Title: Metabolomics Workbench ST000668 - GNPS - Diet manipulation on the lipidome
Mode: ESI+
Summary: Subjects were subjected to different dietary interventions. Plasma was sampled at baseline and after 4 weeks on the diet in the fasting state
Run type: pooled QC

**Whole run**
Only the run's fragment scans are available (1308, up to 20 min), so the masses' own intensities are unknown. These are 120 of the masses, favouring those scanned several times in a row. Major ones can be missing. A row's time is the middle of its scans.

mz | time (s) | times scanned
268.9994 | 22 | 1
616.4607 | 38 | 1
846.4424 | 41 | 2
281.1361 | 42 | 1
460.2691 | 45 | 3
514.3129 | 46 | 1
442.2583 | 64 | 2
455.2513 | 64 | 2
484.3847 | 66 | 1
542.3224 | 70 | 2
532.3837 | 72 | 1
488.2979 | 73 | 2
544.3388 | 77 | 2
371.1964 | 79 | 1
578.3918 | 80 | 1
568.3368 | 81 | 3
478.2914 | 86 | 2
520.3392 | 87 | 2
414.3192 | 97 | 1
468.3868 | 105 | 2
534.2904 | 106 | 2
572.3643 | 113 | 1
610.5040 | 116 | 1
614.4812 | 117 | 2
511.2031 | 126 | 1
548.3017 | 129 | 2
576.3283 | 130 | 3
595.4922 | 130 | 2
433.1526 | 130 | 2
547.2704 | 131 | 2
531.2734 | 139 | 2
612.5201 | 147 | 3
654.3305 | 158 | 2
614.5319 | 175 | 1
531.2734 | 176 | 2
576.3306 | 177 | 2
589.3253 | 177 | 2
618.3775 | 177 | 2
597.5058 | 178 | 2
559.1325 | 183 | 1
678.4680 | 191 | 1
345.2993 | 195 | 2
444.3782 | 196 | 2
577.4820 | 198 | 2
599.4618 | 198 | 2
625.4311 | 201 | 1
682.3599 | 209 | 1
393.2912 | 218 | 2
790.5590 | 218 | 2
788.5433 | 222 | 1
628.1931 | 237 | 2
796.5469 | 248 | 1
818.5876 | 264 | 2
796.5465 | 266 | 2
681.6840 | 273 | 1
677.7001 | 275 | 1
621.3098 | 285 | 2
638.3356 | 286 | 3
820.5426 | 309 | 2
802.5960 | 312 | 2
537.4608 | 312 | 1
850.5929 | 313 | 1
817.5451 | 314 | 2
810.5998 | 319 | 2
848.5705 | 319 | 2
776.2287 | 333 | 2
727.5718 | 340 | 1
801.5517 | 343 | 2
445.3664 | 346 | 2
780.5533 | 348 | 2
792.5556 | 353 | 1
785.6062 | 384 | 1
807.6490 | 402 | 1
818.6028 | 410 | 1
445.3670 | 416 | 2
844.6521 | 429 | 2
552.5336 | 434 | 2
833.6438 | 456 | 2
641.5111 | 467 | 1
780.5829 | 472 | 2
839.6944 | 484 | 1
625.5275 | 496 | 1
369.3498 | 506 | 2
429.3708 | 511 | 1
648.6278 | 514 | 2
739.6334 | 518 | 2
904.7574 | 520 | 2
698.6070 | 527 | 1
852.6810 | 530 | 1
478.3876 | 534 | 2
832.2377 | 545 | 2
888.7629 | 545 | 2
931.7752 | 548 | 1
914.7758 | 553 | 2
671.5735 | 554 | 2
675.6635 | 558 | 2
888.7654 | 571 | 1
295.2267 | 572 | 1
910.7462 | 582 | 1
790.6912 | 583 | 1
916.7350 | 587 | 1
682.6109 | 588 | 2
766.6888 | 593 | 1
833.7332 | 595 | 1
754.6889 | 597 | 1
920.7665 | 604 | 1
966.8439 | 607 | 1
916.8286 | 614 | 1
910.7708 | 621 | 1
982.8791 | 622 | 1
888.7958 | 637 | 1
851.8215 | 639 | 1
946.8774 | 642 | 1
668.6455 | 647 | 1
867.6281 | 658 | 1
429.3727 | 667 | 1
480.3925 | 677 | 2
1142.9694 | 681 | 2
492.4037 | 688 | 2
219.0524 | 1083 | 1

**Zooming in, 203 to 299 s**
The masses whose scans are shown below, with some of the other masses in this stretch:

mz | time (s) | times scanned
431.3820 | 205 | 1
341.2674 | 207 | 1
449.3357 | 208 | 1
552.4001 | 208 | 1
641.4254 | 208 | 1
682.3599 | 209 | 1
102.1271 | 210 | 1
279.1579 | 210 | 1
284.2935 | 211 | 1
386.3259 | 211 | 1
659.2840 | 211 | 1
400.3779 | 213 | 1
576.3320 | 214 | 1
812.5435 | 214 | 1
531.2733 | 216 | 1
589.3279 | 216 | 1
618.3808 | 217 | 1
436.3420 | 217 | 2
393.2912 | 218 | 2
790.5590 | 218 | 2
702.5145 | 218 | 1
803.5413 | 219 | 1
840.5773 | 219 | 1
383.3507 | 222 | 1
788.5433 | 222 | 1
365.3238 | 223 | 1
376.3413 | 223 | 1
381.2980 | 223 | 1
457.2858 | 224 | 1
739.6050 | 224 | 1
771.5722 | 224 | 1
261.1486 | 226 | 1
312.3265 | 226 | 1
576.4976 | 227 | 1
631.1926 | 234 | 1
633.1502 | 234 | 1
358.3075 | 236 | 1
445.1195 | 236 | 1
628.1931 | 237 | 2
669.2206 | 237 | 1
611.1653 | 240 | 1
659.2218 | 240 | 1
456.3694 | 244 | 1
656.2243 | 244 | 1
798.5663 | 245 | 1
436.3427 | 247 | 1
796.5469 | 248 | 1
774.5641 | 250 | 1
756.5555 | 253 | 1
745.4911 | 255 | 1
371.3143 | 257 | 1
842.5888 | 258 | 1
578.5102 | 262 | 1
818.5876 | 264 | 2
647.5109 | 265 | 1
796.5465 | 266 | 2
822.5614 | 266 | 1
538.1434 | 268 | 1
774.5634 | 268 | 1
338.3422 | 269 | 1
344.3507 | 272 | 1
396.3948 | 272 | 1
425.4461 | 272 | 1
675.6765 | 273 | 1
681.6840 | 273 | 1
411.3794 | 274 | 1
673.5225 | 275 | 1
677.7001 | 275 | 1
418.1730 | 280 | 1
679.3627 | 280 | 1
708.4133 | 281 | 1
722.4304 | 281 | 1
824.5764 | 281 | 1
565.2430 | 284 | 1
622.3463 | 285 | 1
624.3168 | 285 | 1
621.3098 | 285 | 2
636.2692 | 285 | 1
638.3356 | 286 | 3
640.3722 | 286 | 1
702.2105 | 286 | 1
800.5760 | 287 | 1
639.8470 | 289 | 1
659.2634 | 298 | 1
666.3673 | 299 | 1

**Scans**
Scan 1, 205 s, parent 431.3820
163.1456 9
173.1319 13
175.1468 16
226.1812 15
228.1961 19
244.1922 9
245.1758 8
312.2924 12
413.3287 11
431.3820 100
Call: Fragments with one fitting formula: 173.1319 C13H17+. No formula scored well. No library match.

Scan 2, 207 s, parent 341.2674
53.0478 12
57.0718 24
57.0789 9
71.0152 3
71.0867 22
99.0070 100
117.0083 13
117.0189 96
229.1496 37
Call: Composition C20H37O4+; not identified further. Likely class: Fatty Acyls. This scan alone may not settle the call.
Assigned peaks:
- 99.0070 C4H3O3+
- 117.0189 C4H5O4+

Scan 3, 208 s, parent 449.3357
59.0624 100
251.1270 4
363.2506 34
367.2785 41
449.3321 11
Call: Ion formula probably C26H45N2O4+. This ion alone may not settle the call. Some main peaks are unassigned, so the spectrum may be mixed.

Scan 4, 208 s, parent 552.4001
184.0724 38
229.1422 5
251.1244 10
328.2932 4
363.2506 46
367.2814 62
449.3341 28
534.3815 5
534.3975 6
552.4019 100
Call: Ion formula probably C28H59NO7P+.

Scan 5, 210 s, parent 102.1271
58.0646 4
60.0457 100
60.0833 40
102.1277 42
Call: Ion formula probably C6H16N+. Some main peaks are unassigned, so the spectrum may be mixed.

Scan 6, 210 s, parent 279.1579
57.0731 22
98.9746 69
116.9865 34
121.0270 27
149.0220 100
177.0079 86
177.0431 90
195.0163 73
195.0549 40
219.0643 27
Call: Likely formula C16H22O4 ([M+H]+, ion C16H23O4+). Some main peaks are unassigned, so the spectrum may be mixed.

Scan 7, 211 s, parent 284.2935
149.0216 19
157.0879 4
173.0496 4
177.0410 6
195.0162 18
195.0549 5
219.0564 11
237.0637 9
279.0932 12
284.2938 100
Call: Composition C18H38NO+; not identified further.

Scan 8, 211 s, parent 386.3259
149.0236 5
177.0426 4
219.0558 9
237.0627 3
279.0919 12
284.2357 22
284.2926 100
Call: Ion formula probably C22H44NO4+. This scan alone may not settle the call.
Assigned peaks:
- 284.2357 C20H30N+
- 284.2926 C18H38NO+

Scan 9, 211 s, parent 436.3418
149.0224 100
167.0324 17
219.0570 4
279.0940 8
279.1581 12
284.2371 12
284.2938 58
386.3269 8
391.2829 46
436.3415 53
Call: Composition C26H46NO4+; not identified further. Likely class: Benzene and substituted derivatives. This scan alone may not settle the call.
Assigned peaks:
- 149.0224 C8H5O3+
- 279.1581 C16H23O4+
- 284.2938 C18H38NO+
- 386.3269 C22H44NO4+ (loss of C4H2)
- 391.2829 C24H39O4+ (loss of C2H7N)
- 436.3415 C26H46NO4+ precursor

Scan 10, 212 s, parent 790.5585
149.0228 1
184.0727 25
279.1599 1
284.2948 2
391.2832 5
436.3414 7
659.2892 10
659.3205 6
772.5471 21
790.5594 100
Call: Ion formula probably C42H81NO10P+. Likely class: Glycerophospholipids.
Assigned peaks:
- 184.0727 C5H15NO4P+
- 284.2948 C18H38NO+
- 391.2832 C24H39O4+
- 436.3414 C26H46NO4+
- 772.5471 C42H79NO9P+ (loss of H2O)
- 790.5594 C42H81NO10P+ precursor

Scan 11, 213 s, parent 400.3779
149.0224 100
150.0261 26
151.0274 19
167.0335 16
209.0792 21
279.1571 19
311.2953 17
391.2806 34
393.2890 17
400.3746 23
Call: Ion formula probably C24H50NO3+. This scan alone may not settle the call.

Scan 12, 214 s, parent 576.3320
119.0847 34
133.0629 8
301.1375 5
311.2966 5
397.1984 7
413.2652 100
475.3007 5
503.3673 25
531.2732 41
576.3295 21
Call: Losses from the precursor: C2H7N to 531.2732. Fragments with one fitting formula: 119.0847 C9H11+. No formula scored well. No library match.

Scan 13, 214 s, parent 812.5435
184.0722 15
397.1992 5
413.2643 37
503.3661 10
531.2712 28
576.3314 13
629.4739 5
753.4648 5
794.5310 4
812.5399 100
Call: Likely formula C44H78NO10P ([M+H]+, ion C44H79NO10P+). This scan alone may not settle the call.
Assigned peaks:
- 184.0722 C5H15NO4P+
- 413.2643 C19H42O7P+
- 531.2712 C26H44O9P+
- 753.4648 C41H70O10P+ (loss of C3H9N)
- 794.5310 C44H77NO9P+ (loss of H2O)
- 812.5399 C44H79NO10P+ precursor

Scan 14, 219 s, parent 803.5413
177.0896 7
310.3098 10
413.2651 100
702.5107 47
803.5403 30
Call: Ion formula probably C48H76NaO8+. Likely class: Steroids and steroid derivatives.
Assigned peaks:
- 177.0896 C11H13O2+
- 413.2651 C24H38NaO4+
- 803.5403 C48H76NaO8+ precursor

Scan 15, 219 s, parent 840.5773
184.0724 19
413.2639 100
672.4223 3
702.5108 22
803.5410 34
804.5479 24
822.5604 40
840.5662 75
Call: Tentatively the lipid PC 38:5;O2 (C46H82NO10P, [M+H]+).
Assigned peaks:
- 184.0724 C5H15NO4P+
- 413.2639 C19H42O7P+
- 803.5410 C46H78NO8P+•
- 804.5479 C46H79NO8P+ (loss of 2 H2O)
- 822.5604 C46H81NO9P+ (loss of H2O)
- 840.5662 C46H83NO10P+ precursor

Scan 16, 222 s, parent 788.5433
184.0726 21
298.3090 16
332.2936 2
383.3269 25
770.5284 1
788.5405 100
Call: Ion formula probably C42H79NO10P+.
Assigned peaks:
- 184.0726 C5H15NO4P+
- 298.3090 C19H40NO+
- 332.2936 C22H38NO+
- 770.5284 C42H77NO9P+ (loss of H2O)
- 788.5405 C42H79NO10P+ precursor

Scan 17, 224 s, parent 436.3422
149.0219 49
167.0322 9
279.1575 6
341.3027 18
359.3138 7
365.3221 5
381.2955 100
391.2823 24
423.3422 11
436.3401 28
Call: Composition C26H46NO4+; not identified further. This scan alone may not settle the call.

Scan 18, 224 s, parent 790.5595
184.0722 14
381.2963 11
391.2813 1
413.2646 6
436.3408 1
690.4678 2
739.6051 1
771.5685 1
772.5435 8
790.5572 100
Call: Ion formula probably C42H81NO10P+. Likely class: Glycerophospholipids.
Assigned peaks:
- 184.0722 C5H15NO4P+
- 391.2813 C24H39O4+
- 413.2646 C19H42O7P+
- 436.3408 C26H46NO4+
- 690.4678 C36H69NO9P+
- 772.5435 C42H79NO9P+ (loss of H2O)
- 790.5572 C42H81NO10P+ precursor

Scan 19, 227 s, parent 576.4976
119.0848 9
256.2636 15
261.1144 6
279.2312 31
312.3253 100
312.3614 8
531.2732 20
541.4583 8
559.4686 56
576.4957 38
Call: Composition C36H66NO4+; not identified further.
Assigned peaks:
- 119.0848 C9H11+
- 256.2636 C16H34NO+
- 279.2312 C18H31O2+
- 312.3253 C20H42NO+
- 312.3614 C21H46N+
- 541.4583 C36H61O3+ (loss of H2O + NH3)
- 559.4686 C36H63O4+ (loss of NH3)
- 576.4957 C36H66NO4+ precursor

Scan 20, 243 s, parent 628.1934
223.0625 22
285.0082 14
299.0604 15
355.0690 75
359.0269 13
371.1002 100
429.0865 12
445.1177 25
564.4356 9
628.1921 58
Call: Reads as siloxane background ion.

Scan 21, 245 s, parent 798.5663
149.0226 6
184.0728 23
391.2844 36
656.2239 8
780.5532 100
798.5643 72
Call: Likely formula C44H80NO9P ([M+H]+, ion C44H81NO9P+). Likely class: Glycerophospholipids.
Assigned peaks:
- 149.0226 C8H5O3+
- 184.0728 C5H15NO4P+
- 391.2844 C24H39O4+
- 780.5532 C44H79NO8P+ (loss of H2O)
- 798.5643 C44H81NO9P+ precursor

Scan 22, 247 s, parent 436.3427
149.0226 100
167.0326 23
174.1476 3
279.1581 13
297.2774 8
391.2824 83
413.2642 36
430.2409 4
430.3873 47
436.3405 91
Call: Likely formula C26H42O4 ([M+NH4]+, ion C26H46NO4+). Likely class: Benzene and substituted derivatives. This scan alone may not settle the call.
Assigned peaks:
- 149.0226 C8H5O3+
- 167.0326 C8H7O4+
- 279.1581 C16H23O4+
- 297.2774 C19H37O2+
- 391.2824 C24H39O4+ (loss of C2H7N)
- 436.3405 C26H46NO4+ precursor

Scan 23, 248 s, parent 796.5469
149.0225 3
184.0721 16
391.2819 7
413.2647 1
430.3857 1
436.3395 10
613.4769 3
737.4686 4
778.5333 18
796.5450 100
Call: Likely formula C44H78NO9P ([M+H]+, ion C44H79NO9P+).
Assigned peaks:
- 149.0225 C8H5O3+
- 184.0721 C5H15NO4P+
- 391.2819 C24H39O4+
- 413.2647 C19H42O7P+
- 430.3857 C25H52NO4+
- 436.3395 C26H46NO4+
- 613.4769 C32H70O8P+
- 778.5333 C44H77NO8P+ (loss of H2O)
- 796.5450 C44H79NO9P+ precursor

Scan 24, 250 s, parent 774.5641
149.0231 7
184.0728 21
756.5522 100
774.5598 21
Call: Tentatively the lipid PC 34:2;O (C42H80NO9P, [M+H]+). This scan alone may not settle the call.
Assigned peaks:
- 149.0231 C8H5O3+
- 184.0728 C5H15NO4P+
- 756.5522 C42H79NO8P+ (loss of H2O)
- 774.5598 C42H81NO9P+ precursor

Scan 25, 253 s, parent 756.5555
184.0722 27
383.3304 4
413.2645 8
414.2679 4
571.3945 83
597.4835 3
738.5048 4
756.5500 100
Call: Appears at about the same time as scan 24, and together they fit one molecule, C42H80NO9P, as [M+H]+ there and [M+H-H2O]+ here. The ion is then C42H79NO8P+.

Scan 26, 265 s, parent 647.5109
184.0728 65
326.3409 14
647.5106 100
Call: Fragments are those of a sphingomyelin. Mass fits SM 30:1;O2, C35H71N2O6P, as [M+H]+.
Assigned peaks:
- 184.0728 C5H15NO4P+
- 326.3409 C21H44NO+
- 647.5106 C35H72N2O6P+ precursor

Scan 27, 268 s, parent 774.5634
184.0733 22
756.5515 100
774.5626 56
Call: Likely the lipid PC 34:2;O (C42H80NO9P, [M+H]+).
Assigned peaks:
- 184.0733 C5H15NO4P+
- 756.5515 C42H79NO8P+ (loss of H2O)
- 774.5626 C42H81NO9P+ precursor

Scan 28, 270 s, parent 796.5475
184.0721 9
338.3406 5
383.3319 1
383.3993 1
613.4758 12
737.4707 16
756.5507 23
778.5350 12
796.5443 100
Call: Comes out with scan 27, and together they fit one molecule, C42H80NO9P, as [M+H]+ there and [M+Na]+ here. From this scan alone: Ion formula probably C44H79NO9P+. This scan alone may not settle the call.
Assigned peaks:
- 184.0721 C5H15NO4P+
- 338.3406 C22H44NO+
- 737.4707 C41H70O9P+ (loss of C3H9N)
- 778.5350 C44H77NO8P+ (loss of H2O)
- 796.5443 C44H79NO9P+ precursor

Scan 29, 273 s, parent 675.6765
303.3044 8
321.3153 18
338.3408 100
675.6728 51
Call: Composition C44H87N2O2+; not identified further. Likely class: Fatty Acyls.
Assigned peaks:
- 303.3044 C22H39+
- 321.3153 C22H41O+
- 338.3408 C22H44NO+
- 675.6728 C44H87N2O2+ precursor

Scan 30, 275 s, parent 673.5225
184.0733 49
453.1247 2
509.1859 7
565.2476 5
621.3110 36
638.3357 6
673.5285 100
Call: Fragments are those of a sphingomyelin. Mass fits SM 32:2;O2, C37H73N2O6P, as [M+H]+.
Assigned peaks:
- 184.0733 C5H15NO4P+
- 673.5285 C37H74N2O6P+ precursor

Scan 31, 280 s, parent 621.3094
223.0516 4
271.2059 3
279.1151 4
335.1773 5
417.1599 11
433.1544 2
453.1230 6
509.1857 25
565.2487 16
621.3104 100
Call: Likely formula C33H50O7P2 ([M+H]+, ion C33H51O7P2+). Likely class: Benzene and substituted derivatives.
Assigned peaks:
- 223.0516 C11H12O3P+
- 271.2059 C19H27O+
- 417.1599 C19H31O6P2+
- 433.1544 C19H31O7P2+
- 453.1230 C21H27O7P2+
- 509.1857 C25H35O7P2+
- 565.2487 C29H43O7P2+ (loss of C4H8)
- 621.3104 C33H51O7P2+ precursor

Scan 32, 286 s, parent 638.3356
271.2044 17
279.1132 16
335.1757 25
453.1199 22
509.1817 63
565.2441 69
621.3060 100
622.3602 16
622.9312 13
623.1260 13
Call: Elutes with scan 31, and together they fit one molecule, C33H50O7P2, as [M+H]+ there and [M+NH4]+ here. So this ion is probably C33H54NO7P2+.
Assigned peaks:
- 271.2044 C19H27O+
- 279.1132 C15H20O3P+
- 335.1757 C19H28O3P+
- 453.1199 C21H27O7P2+
- 509.1817 C25H35O7P2+
- 565.2441 C29H43O7P2+ (loss of C4H11N)
- 621.3060 C33H51O7P2+ (loss of NH3)
Chance of each structure for C33H50O7P2 [M+NH4]+:
- CC(C)(C)c1ccc(OP2OCC3(CO2)COP(=O)(Oc2ccc(C(C)(C)C)cc2C(C)(C)C)OC3)c(C(C)(C)C)c1 0.39
- not listed 0.61

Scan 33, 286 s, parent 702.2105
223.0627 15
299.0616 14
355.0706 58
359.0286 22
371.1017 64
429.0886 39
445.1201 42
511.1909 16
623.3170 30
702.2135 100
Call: Reads as siloxane background ion.

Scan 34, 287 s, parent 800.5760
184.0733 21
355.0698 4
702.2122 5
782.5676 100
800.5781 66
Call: Tentatively the lipid PC 36:3;O (C44H82NO9P, [M+H]+).
Assigned peaks:
- 184.0733 C5H15NO4P+
- 782.5676 C44H81NO8P+ (loss of H2O)
- 800.5781 C44H83NO9P+ precursor

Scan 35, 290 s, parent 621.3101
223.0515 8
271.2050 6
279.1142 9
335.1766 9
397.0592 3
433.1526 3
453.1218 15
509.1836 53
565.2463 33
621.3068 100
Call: Likely formula C33H50O7P2 ([M+H]+, ion C33H51O7P2+). Likely class: Benzene and substituted derivatives.
Assigned peaks:
- 223.0515 C11H12O3P+
- 271.2050 C19H27O+
- 279.1142 C15H20O3P+
- 335.1766 C19H28O3P+
- 397.0592 C17H19O7P2+
- 433.1526 C19H31O7P2+
- 453.1218 C21H27O7P2+
- 509.1836 C25H35O7P2+
- 565.2463 C29H43O7P2+ (loss of C4H8)
- 621.3068 C33H51O7P2+ precursor

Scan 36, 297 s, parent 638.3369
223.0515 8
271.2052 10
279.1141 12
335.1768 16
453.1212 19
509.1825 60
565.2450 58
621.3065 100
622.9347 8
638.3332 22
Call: This mass peaks at the same time as that of scan 31, and together they fit one molecule, C33H50O7P2, as [M+H]+ there and [M+NH4]+ here. The ion is then C33H54NO7P2+.
Assigned peaks:
- 223.0515 C11H12O3P+
- 271.2052 C19H27O+
- 279.1141 C15H20O3P+
- 453.1212 C21H27O7P2+
- 509.1825 C25H35O7P2+
- 565.2450 C29H43O7P2+ (loss of C4H11N)
- 621.3065 C33H51O7P2+ (loss of NH3)
- 638.3332 C33H54NO7P2+ precursor
Chance of each structure for C33H50O7P2 [M+NH4]+:
- CC(C)(C)c1ccc(OP2OCC3(CO2)COP(=O)(Oc2ccc(C(C)(C)C)cc2C(C)(C)C)OC3)c(C(C)(C)C)c1 0.39
- not listed 0.61

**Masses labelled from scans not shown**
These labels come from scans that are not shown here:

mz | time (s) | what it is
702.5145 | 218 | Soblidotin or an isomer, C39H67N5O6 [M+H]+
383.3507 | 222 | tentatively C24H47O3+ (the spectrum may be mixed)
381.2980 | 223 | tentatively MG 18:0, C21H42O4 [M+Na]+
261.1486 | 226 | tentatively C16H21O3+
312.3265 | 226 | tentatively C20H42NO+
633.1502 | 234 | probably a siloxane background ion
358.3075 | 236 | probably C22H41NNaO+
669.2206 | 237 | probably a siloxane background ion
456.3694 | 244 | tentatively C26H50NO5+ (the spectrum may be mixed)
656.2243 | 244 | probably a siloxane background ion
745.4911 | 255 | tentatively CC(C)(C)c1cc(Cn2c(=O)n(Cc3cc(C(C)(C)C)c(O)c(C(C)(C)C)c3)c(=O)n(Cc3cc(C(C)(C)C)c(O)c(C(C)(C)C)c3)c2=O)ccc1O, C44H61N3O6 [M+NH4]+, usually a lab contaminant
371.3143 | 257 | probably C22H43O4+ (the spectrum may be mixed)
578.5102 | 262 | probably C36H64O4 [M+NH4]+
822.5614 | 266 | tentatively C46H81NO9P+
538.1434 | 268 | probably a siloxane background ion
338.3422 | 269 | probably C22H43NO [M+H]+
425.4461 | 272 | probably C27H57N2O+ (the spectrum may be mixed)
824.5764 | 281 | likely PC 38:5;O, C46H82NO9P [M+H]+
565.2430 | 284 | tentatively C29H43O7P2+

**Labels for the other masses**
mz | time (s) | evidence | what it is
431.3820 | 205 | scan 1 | unknown
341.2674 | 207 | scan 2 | probably C20H37O4+
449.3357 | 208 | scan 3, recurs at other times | tentatively C26H45N2O4+ (the spectrum may be mixed) (perhaps background, or a peak's tail)
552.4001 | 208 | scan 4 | tentatively C28H59NO7P+
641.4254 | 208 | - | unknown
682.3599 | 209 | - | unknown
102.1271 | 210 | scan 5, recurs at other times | tentatively C6H16N+ (the spectrum may be mixed) (perhaps background, or a peak's tail)
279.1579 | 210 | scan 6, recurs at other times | probably C16H22O4 [M+H]+ (the spectrum may be mixed) (perhaps background, or a peak's tail)
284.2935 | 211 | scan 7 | probably C18H38NO+
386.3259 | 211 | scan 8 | tentatively C22H44NO4+
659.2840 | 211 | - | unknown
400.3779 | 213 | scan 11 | tentatively C24H50NO3+
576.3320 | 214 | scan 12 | unknown
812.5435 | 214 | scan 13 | probably C44H78NO10P [M+H]+
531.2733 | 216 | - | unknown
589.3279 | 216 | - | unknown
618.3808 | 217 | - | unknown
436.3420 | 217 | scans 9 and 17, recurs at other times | probably C26H46NO4+ (perhaps background, or a peak's tail)
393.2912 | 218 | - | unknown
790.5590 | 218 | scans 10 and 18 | tentatively C42H81NO10P+
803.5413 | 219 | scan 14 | tentatively C48H76NaO8+
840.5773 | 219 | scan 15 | tentatively PC 38:5;O2, C46H82NO10P [M+H]+
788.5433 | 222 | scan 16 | tentatively C42H79NO10P+
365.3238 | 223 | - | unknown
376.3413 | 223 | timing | probably [M+NH4]+ of the molecule that gives 381.2980 (tentatively MG 18:0)
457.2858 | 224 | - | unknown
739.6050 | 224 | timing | probably [2M+Na]+ of the molecule that gives 381.2980 (tentatively MG 18:0)
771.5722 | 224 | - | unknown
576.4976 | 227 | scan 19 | C36H66NO4+
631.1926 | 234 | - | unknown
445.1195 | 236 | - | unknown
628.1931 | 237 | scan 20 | probably a siloxane background ion
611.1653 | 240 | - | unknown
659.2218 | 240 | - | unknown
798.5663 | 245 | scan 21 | probably C44H80NO9P [M+H]+
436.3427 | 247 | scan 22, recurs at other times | probably C26H42O4 [M+NH4]+ (perhaps background, or a peak's tail)
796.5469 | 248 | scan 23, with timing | probably C44H78NO9P [M+H]+, though it may just be [M+Na]+ of the molecule that gives 774.5641 (tentatively PC 34:2;O)
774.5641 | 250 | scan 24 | tentatively PC 34:2;O, C42H80NO9P [M+H]+
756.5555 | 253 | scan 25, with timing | probably [M+H-H2O]+ of the molecule that gives 774.5641 (tentatively PC 34:2;O)
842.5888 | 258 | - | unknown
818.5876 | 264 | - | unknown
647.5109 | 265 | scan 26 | SM 30:1;O2, C35H71N2O6P [M+H]+
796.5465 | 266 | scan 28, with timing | tentatively C44H79NO9P+, though it may just be [M+Na]+ of the molecule that gives 774.5634 (likely PC 34:2;O)
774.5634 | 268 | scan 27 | likely PC 34:2;O, C42H80NO9P [M+H]+
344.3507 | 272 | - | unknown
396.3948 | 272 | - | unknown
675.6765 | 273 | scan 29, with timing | probably [2M+H]+ of the molecule that gives 338.3422 (C22H43NO)
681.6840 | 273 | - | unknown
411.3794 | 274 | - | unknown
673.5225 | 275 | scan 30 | SM 32:2;O2, C37H73N2O6P [M+H]+
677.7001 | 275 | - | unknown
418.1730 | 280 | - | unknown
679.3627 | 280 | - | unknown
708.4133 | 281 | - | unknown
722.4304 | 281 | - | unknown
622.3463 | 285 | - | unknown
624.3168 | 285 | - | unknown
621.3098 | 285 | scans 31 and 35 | probably C33H50O7P2 [M+H]+
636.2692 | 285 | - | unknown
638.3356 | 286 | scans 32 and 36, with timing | probably [M+NH4]+ of the molecule that gives 621.3098 (C33H50O7P2)
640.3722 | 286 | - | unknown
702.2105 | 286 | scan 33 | probably a siloxane background ion
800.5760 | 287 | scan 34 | tentatively PC 36:3;O, C44H82NO9P [M+H]+
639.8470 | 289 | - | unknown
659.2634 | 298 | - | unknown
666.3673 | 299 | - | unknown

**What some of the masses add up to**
- At 223 s, 3 masses probably come from one molecule, tentatively MG 18:0 (C21H42O4): 381.2980 [M+Na]+, 376.3413 [M+NH4]+ and 739.6050 [2M+Na]+.
- At 250 s, 2 masses probably come from one molecule, tentatively PC 34:2;O (C42H80NO9P): 774.5641 [M+H]+ and 756.5555 [M+H-H2O]+.
- At 269 s, 2 masses probably come from one molecule, C22H43NO: 338.3422 [M+H]+ and 675.6765 [2M+H]+.
- At 285 s, 2 masses probably come from one molecule, C33H50O7P2: 621.3098 [M+H]+ and 638.3356 [M+NH4]+.